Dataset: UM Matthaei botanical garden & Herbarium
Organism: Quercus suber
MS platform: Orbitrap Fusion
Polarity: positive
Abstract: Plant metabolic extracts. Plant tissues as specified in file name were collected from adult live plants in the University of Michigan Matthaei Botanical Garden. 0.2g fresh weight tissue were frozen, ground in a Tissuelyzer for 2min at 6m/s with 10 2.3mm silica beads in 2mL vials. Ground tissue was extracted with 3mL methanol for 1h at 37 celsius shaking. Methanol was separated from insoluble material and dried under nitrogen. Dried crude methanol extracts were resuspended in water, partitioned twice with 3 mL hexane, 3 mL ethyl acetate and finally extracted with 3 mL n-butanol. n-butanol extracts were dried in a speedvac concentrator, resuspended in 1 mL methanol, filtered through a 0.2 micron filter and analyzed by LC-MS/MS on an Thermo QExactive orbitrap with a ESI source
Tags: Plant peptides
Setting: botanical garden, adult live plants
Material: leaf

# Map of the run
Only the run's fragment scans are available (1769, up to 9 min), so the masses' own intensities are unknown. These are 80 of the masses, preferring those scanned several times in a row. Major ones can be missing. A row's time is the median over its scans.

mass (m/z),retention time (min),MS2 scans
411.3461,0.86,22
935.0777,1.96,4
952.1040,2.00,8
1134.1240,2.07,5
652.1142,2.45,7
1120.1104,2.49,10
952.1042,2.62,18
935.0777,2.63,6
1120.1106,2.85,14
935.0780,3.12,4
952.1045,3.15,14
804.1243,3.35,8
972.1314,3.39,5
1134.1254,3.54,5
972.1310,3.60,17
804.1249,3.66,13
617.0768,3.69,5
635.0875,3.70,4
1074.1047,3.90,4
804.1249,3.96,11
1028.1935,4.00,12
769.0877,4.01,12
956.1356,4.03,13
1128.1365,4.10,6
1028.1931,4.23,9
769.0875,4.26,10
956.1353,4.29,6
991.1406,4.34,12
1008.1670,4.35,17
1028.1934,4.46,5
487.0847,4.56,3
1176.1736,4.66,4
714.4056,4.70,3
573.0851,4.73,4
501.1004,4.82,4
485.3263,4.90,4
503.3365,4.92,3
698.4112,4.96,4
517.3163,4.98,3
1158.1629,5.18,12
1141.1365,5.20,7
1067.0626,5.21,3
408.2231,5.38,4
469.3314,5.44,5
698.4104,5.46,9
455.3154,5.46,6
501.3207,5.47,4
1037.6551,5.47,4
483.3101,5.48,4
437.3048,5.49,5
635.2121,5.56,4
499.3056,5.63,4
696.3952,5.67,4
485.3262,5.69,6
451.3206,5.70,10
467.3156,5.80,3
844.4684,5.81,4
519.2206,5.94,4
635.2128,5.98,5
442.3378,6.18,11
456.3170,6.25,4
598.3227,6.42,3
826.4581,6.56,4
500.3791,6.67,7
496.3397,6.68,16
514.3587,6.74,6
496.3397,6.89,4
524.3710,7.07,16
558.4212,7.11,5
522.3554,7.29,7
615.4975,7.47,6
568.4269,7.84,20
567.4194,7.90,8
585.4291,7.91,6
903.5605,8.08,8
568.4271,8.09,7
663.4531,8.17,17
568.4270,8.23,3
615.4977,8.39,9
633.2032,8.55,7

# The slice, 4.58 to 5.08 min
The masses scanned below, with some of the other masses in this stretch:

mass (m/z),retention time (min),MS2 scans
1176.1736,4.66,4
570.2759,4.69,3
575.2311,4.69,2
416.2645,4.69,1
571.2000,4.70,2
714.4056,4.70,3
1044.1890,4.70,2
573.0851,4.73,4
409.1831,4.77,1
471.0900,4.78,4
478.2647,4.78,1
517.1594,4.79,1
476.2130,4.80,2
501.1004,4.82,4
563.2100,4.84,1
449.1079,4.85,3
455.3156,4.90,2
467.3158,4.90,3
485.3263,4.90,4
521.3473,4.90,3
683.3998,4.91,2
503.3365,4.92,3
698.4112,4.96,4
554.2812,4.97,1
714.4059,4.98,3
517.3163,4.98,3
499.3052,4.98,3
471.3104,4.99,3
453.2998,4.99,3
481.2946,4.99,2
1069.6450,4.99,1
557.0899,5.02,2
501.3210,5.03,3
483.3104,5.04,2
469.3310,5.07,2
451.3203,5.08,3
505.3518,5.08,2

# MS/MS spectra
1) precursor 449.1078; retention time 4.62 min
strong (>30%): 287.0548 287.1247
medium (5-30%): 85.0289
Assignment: Composition C21H21O11+; not identified further. Confidence 0.97. Class: Flavonoids.
Annotated peaks:
- 85.0289 C4H5O2+
- 287.0548 C15H11O6+

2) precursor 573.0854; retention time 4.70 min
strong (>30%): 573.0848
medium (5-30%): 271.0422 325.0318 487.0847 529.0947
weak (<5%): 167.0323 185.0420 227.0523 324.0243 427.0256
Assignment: Formula C24H22O15, ion [M+Na]+. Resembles Quercetin 3-O-malonylglucoside (O=C(O)CC(=O)OCC1OC(Oc2c(-c3ccc(O)c(O)c3)oc3cc(O)cc(O)c3c2=O)C(O)C(O)C1O) but not peak for peak; possibly an isomer. (Phenylpropanoids and polyketides / Flavonoids).
Annotated peaks:
- 167.0323 C6H8NaO4+
- 185.0420 C6H10NaO5+
- 227.0523 C8H12NaO6+
- 271.0422 C9H12NaO8+
- 324.0243 C15H9NaO7+•
- 325.0318 C15H10NaO7+
- 487.0847 C21H20NaO12+ (loss of C3H2O3)
- 529.0947 C23H22NaO13+ (loss of CO2)
- 573.0848 C24H22NaO15+ (precursor)

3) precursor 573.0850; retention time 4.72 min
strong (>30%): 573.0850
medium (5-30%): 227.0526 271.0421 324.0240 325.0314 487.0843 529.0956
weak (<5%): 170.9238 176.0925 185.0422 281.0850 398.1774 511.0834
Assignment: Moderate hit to Quercetin 3-O-malonylglucoside, O=C(O)CC(=O)OCC1OC(Oc2c(-c3ccc(O)c(O)c3)oc3cc(O)cc(O)c3c2=O)C(O)C(O)C1O; C24H22O15 as [M+Na]+. The formula is firmer than the structure. Class: Phenylpropanoids and polyketides > Flavonoids.
Annotated peaks:
- 185.0422 C6H10NaO5+
- 227.0526 C8H12NaO6+
- 271.0421 C9H12NaO8+
- 324.0240 C15H9NaO7+•
- 325.0314 C15H10NaO7+
- 487.0843 C21H20NaO12+ (loss of C3H2O3)
- 529.0956 C23H22NaO13+ (loss of CO2)
- 573.0850 C24H22NaO15+ (precursor)

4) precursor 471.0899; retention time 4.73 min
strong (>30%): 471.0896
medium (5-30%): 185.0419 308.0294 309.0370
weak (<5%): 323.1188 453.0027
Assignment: Likely Kaempferol-3-O-glucoside, O=c1c(OC2OC(CO)C(O)C(O)C2O)c(-c2ccc(O)cc2)oc2cc(O)cc(O)c12 or a close isomer (C21H20O11, [M+Na]+). Confidence 0.81. Class: Flavonoids.
Annotated peaks:
- 185.0419 C6H10NaO5+
- 308.0294 C15H9NaO6+•
- 309.0370 C15H10NaO6+
- 471.0896 C21H20NaO11+ (precursor)

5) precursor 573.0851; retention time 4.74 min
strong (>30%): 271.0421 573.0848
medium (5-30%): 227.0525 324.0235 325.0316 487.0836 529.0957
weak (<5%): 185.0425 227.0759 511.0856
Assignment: C24H22O15, [M+Na]+: Quercetin 3-O-malonylglucoside or an isomer (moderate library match). Oc1cc(O)cc2oc(-c3ccc(O)c(O)c3)c(OC3OC(COC(=O)CC(=O)O)C(O)C(O)C3O)c(=O)c12. Belongs to Phenylpropanoids and polyketides / Flavonoids.
Annotated peaks:
- 185.0425 C6H10NaO5+
- 227.0525 C8H12NaO6+
- 271.0421 C9H12NaO8+
- 324.0235 C15H9NaO7+•
- 325.0316 C15H10NaO7+
- 487.0836 C21H20NaO12+ (loss of C3H2O3)
- 529.0957 C23H22NaO13+ (loss of CO2)
- 573.0848 C24H22NaO15+ (precursor)

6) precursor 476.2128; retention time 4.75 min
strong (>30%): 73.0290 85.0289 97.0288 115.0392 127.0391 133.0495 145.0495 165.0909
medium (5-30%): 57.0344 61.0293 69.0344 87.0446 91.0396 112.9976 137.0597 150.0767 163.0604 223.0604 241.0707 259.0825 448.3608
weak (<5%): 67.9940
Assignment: Ion C21H34NO11+, likely [M+NH4]+ of C21H30O11; structure open. Confidence 0.99. Class: Organooxygen compounds.
Annotated peaks:
- 57.0344 C3H5O+
- 61.0293 C2H5O2+
- 69.0344 C4H5O+
- 73.0290 C3H5O2+
- 85.0289 C4H5O2+
- 87.0446 C4H7O2+
- 91.0396 C3H7O3+
- 97.0288 C5H5O2+
- 115.0392 C5H7O3+
- 127.0391 C6H7O3+
- 133.0495 C5H9O4+
- 137.0597 C8H9O2+
- 145.0495 C6H9O4+
- 150.0767 C5H12NO4+
- 163.0604 C6H11O5+
- 165.0909 C10H13O2+
- 223.0604 C11H11O5+
- 241.0707 C11H13O6+
Ranked candidates for C21H30O11 [M+NH4]+:
- Gein, C=CCc1ccc(OC2OC(COC3OCC(O)C(O)C3O)C(O)C(O)C2O)c(OC)c1 0.44
- other 0.56

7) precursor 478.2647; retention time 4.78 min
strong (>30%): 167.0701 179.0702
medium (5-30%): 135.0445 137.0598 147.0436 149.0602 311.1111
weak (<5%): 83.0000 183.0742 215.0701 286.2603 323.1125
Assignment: Ion C22H40NO10+, likely [M+NH4]+ of C22H36O10; structure open. A better scan would help confirm this. Confidence 0.90.
Annotated peaks:
- 135.0445 C8H7O2+
- 137.0598 C8H9O2+
- 147.0436 C9H7O2+
- 149.0602 C9H9O2+
- 167.0701 C9H11O3+
- 179.0702 C10H11O3+
- 215.0701 C13H11O3+

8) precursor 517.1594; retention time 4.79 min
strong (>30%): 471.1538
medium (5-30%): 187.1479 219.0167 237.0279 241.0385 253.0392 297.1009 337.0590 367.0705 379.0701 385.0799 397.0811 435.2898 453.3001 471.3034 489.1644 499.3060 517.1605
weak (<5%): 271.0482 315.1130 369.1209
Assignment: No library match. No confident formula. Precursor loses CO to 489.1644, CH2O2 to 471.1538.

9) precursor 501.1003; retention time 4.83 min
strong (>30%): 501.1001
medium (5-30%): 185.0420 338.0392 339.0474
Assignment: [M+Na]+ of C22H22O12; a weak lead is Isorhamnetin-3-O-glucoside, COc1cc(-c2oc3cc(O)cc(O)c3c(=O)c2OC2OC(CO)C(O)C(O)C2O)ccc1O or something close to it. Confidence 0.65. Class: Flavonoids.
Annotated peaks:
- 185.0420 C6H10NaO5+
- 338.0392 C16H11NaO7+•
- 339.0474 C16H12NaO7+
- 501.1001 C22H22NaO12+ (precursor)

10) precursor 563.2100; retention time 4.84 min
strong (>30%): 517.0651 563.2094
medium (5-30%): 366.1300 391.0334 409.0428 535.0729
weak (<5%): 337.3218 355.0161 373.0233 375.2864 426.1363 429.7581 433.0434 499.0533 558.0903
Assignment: Composition C26H36NaO12+; not identified further. A better scan would help confirm this.

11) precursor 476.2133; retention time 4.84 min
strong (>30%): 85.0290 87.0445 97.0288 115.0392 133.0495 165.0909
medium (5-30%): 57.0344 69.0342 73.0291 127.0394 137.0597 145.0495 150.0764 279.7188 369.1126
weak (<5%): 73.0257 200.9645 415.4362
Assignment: Ion C21H34NO11+, likely [M+NH4]+ of C21H30O11; structure open. Confidence 0.98. Class: Organooxygen compounds.
Annotated peaks:
- 57.0344 C3H5O+
- 69.0342 C4H5O+
- 73.0291 C3H5O2+
- 85.0290 C4H5O2+
- 87.0445 C4H7O2+
- 97.0288 C5H5O2+
- 115.0392 C5H7O3+
- 127.0394 C6H7O3+
- 133.0495 C5H9O4+
- 137.0597 C8H9O2+
- 145.0495 C6H9O4+
- 150.0764 C5H12NO4+
- 165.0909 C10H13O2+
Ranked candidates for C21H30O11 [M+NH4]+:
- 2-Methoxy-4-allylphenyl 6-O-apio-furanosyl-glucopyranoside, C=CCc1ccc(OC2OC(COC3OCC(O)(CO)C3O)C(O)C(O)C2O)c(OC)c1 0.50
- Gein, C=CCc1ccc(OC2OC(COC3OCC(O)C(O)C3O)C(O)C(O)C2O)c(OC)c1 0.04
- other 0.46

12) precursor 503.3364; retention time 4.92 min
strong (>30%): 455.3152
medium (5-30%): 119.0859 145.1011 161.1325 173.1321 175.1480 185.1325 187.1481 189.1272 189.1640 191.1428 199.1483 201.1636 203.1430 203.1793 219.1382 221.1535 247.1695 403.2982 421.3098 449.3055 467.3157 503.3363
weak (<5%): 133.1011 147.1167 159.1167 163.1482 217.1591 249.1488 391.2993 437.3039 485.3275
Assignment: Composition C30H47O6+; not identified further. Confidence 1.00.
Annotated peaks:
- 119.0859 C9H11+
- 133.1011 C10H13+
- 145.1011 C11H13+
- 147.1167 C11H15+
- 159.1167 C12H15+
- 161.1325 C12H17+
- 163.1482 C12H19+
- 173.1321 C13H17+
- 175.1480 C13H19+
- 185.1325 C14H17+
- 187.1481 C14H19+
- 189.1272 C13H17O+
- 189.1640 C14H21+
- 191.1428 C13H19O+
- 199.1483 C15H19+
- 201.1636 C15H21+
- 203.1430 C14H19O+
- 203.1793 C15H23+
- 217.1591 C15H21O+
- 219.1382 C14H19O2+
- 221.1535 C14H21O2+
- 247.1695 C16H23O2+
- 249.1488 C15H21O3+
- 391.2993 C28H39O+
- 421.3098 C29H41O2+
- 437.3039 C29H41O3+
- 449.3055 C30H41O3+ (loss of 3 H2O)
- 455.3152 C29H43O4+ (loss of CH4O2)
- 467.3157 C30H43O4+ (loss of 2 H2O)
- 485.3275 C30H45O5+ (loss of H2O)
- 503.3363 C30H47O6+ (precursor)

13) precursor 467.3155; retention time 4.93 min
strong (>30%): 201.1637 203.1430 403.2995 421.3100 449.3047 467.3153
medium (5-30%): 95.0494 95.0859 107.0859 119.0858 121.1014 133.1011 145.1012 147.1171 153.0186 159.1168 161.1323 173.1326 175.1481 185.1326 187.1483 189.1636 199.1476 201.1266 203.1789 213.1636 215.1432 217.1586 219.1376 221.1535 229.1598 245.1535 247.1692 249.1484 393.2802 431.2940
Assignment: Composition C30H43O4+; not identified further. Possibly formed in the source. Confidence 0.99.
Annotated peaks:
- 95.0494 C6H7O+
- 95.0859 C7H11+
- 107.0859 C8H11+
- 119.0858 C9H11+
- 121.1014 C9H13+
- 133.1011 C10H13+
- 145.1012 C11H13+
- 147.1171 C11H15+
- 153.0186 C7H5O4+
- 159.1168 C12H15+
- 161.1323 C12H17+
- 173.1326 C13H17+
- 175.1481 C13H19+
- 185.1326 C14H17+
- 187.1483 C14H19+
- 189.1636 C14H21+
- 199.1476 C15H19+
- 201.1266 C14H17O+
- 201.1637 C15H21+
- 203.1430 C14H19O+
- 203.1789 C15H23+
- 213.1636 C16H21+
- 215.1432 C15H19O+
- 217.1586 C15H21O+
- 219.1376 C14H19O2+
- 221.1535 C14H21O2+
- 245.1535 C16H21O2+
- 247.1692 C16H23O2+
- 249.1484 C15H21O3+
- 403.2995 C29H39O+ (loss of CH2O2 + H2O)
- 421.3100 C29H41O2+ (loss of CH2O2)
- 431.2940 C30H39O2+ (loss of 2 H2O)
- 449.3047 C30H41O3+ (loss of H2O)
- 467.3153 C30H43O4+ (precursor)

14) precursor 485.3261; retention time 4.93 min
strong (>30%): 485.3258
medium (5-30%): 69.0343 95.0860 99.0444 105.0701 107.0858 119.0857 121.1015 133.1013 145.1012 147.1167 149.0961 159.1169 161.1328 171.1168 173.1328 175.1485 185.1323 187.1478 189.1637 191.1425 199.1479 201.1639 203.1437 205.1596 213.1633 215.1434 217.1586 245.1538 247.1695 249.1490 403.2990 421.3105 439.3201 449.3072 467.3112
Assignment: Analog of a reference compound (C=C(C)C1CCC2(C(=O)O)CCC3(C)C(CCC4C5(C)CCC(=O)C(C)(C)C5C(O)CC43C)C12); mass difference +13.9793, +O -H2. Formula C30H44O5, [M+H]+. The link is tentative.
Annotated peaks:
- 95.0860 C7H11+
- 105.0701 C8H9+
- 107.0858 C8H11+
- 119.0857 C9H11+
- 121.1015 C9H13+
- 133.1013 C10H13+
- 145.1012 C11H13+
- 147.1167 C11H15+
- 149.0961 C10H13O+
- 159.1169 C12H15+
- 161.1328 C12H17+
- 171.1168 C13H15+
- 173.1328 C13H17+
- 175.1485 C13H19+
- 185.1323 C14H17+
- 187.1478 C14H19+
- 189.1637 C14H21+
- 191.1425 C13H19O+
- 199.1479 C15H19+
- 201.1639 C15H21+
- 203.1437 C14H19O+
- 205.1596 C14H21O+
- 213.1633 C16H21+
- 215.1434 C15H19O+
- 217.1586 C15H21O+
- 245.1538 C16H21O2+
- 403.2990 C29H39O+
- 421.3105 C29H41O2+ (loss of CH2O2 + H2O)
- 485.3258 C30H45O5+ (precursor)

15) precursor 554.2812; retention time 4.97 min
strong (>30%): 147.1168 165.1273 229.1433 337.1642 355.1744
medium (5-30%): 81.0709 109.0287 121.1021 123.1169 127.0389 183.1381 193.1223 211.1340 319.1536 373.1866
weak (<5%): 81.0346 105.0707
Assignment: Tentative composition C24H44NO13+. Another ion of the same compound would help confirm this. Confidence 0.63.
Annotated peaks:
- 81.0709 C6H9+
- 105.0707 C8H9+
- 109.0287 C6H5O2+
- 121.1021 C9H13+
- 123.1169 C9H15+
- 127.0389 C6H7O3+
- 147.1168 C11H15+
- 165.1273 C11H17O+
- 183.1381 C11H19O2+
- 193.1223 C12H17O2+
- 229.1433 C12H21O4+
- 373.1866 C18H29O8+

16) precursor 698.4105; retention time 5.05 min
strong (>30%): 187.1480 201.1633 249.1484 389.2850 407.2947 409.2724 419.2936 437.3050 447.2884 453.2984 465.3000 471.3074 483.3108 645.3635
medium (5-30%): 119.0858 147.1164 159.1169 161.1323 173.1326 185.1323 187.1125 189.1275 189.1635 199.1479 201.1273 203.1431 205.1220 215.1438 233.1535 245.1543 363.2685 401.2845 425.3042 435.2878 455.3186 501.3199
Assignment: Composition C36H60NO12+; not identified further. Confidence 1.00.
Annotated peaks:
- 119.0858 C9H11+
- 147.1164 C11H15+
- 159.1169 C12H15+
- 161.1323 C12H17+
- 173.1326 C13H17+
- 185.1323 C14H17+
- 187.1125 C13H15O+
- 187.1480 C14H19+
- 189.1275 C13H17O+
- 189.1635 C14H21+
- 199.1479 C15H19+
- 201.1273 C14H17O+
- 201.1633 C15H21+
- 203.1431 C14H19O+
- 205.1220 C13H17O2+
- 215.1438 C15H19O+
- 233.1535 C15H21O2+
- 245.1543 C16H21O2+
- 249.1484 C15H21O3+
- 363.2685 C26H35O+
- 425.3042 C28H41O3+
- 501.3199 C30H45O6+
- 645.3635 C36H53O10+ (loss of 2 H2O + NH3)

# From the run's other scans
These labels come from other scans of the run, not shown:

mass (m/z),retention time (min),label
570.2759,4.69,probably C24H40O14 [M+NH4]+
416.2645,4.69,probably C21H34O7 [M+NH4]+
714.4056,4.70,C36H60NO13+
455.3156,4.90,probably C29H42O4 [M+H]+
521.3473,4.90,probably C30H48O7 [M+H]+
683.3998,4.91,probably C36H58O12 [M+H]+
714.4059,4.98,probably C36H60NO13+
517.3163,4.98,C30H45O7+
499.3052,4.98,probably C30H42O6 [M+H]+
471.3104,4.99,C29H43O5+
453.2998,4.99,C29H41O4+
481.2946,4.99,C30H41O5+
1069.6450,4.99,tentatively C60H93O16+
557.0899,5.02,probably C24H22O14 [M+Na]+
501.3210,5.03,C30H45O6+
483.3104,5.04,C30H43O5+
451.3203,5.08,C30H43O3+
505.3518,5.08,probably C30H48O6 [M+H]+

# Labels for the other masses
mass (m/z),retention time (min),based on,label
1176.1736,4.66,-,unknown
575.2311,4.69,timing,probably [M+Na]+ of the molecule that gives 570.2759 (C24H40O14)
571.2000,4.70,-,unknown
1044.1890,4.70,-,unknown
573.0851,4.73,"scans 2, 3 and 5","tentatively Quercetin 3-O-malonylglucoside or an isomer, C24H22O15 [M+Na]+"
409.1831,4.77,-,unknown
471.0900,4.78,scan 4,"likely Kaempferol-3-O-glucoside or an isomer, C21H20O11 [M+Na]+"
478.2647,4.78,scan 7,probably C22H36O10 [M+NH4]+
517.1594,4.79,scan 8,unknown
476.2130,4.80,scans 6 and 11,probably C21H30O11 [M+NH4]+
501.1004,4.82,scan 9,"tentatively Isorhamnetin-3-O-glucoside or an isomer, C22H22O12 [M+Na]+"
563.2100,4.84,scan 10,probably C26H36NaO12+
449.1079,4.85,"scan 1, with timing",probably [M+H]+ of the molecule that gives 471.0900 (likely Kaempferol-3-O-glucoside or an isomer)
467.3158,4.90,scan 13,C30H43O4+
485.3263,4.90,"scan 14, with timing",probably [M+H-2H2O]+ of the molecule that gives 521.3473 (C30H48O7)
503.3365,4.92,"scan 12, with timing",probably [M+H-H2O]+ of the molecule that gives 521.3473 (C30H48O7)
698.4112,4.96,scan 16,C36H60NO12+
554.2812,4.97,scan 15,tentatively C24H44NO13+
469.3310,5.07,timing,probably [M+H-2H2O]+ of the molecule that gives 505.3518 (C30H48O6)

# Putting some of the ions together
- At 4.69 min, 2 masses probably come from one molecule, C24H40O14: 570.2759 [M+NH4]+ and 575.2311 [M+Na]+.
- At 4.78 min, 2 masses probably come from one molecule, likely Kaempferol-3-O-glucoside or an isomer (C21H20O11): 471.0900 [M+Na]+ and 449.1079 [M+H]+.
- At 4.90 min, 3 masses probably come from one molecule, C30H48O7: 521.3473 [M+H]+, 503.3365 [M+H-H2O]+ and 485.3263 [M+H-2H2O]+.
- At 5.08 min, 2 masses probably come from one molecule, C30H48O6: 505.3518 [M+H]+ and 469.3310 [M+H-2H2O]+.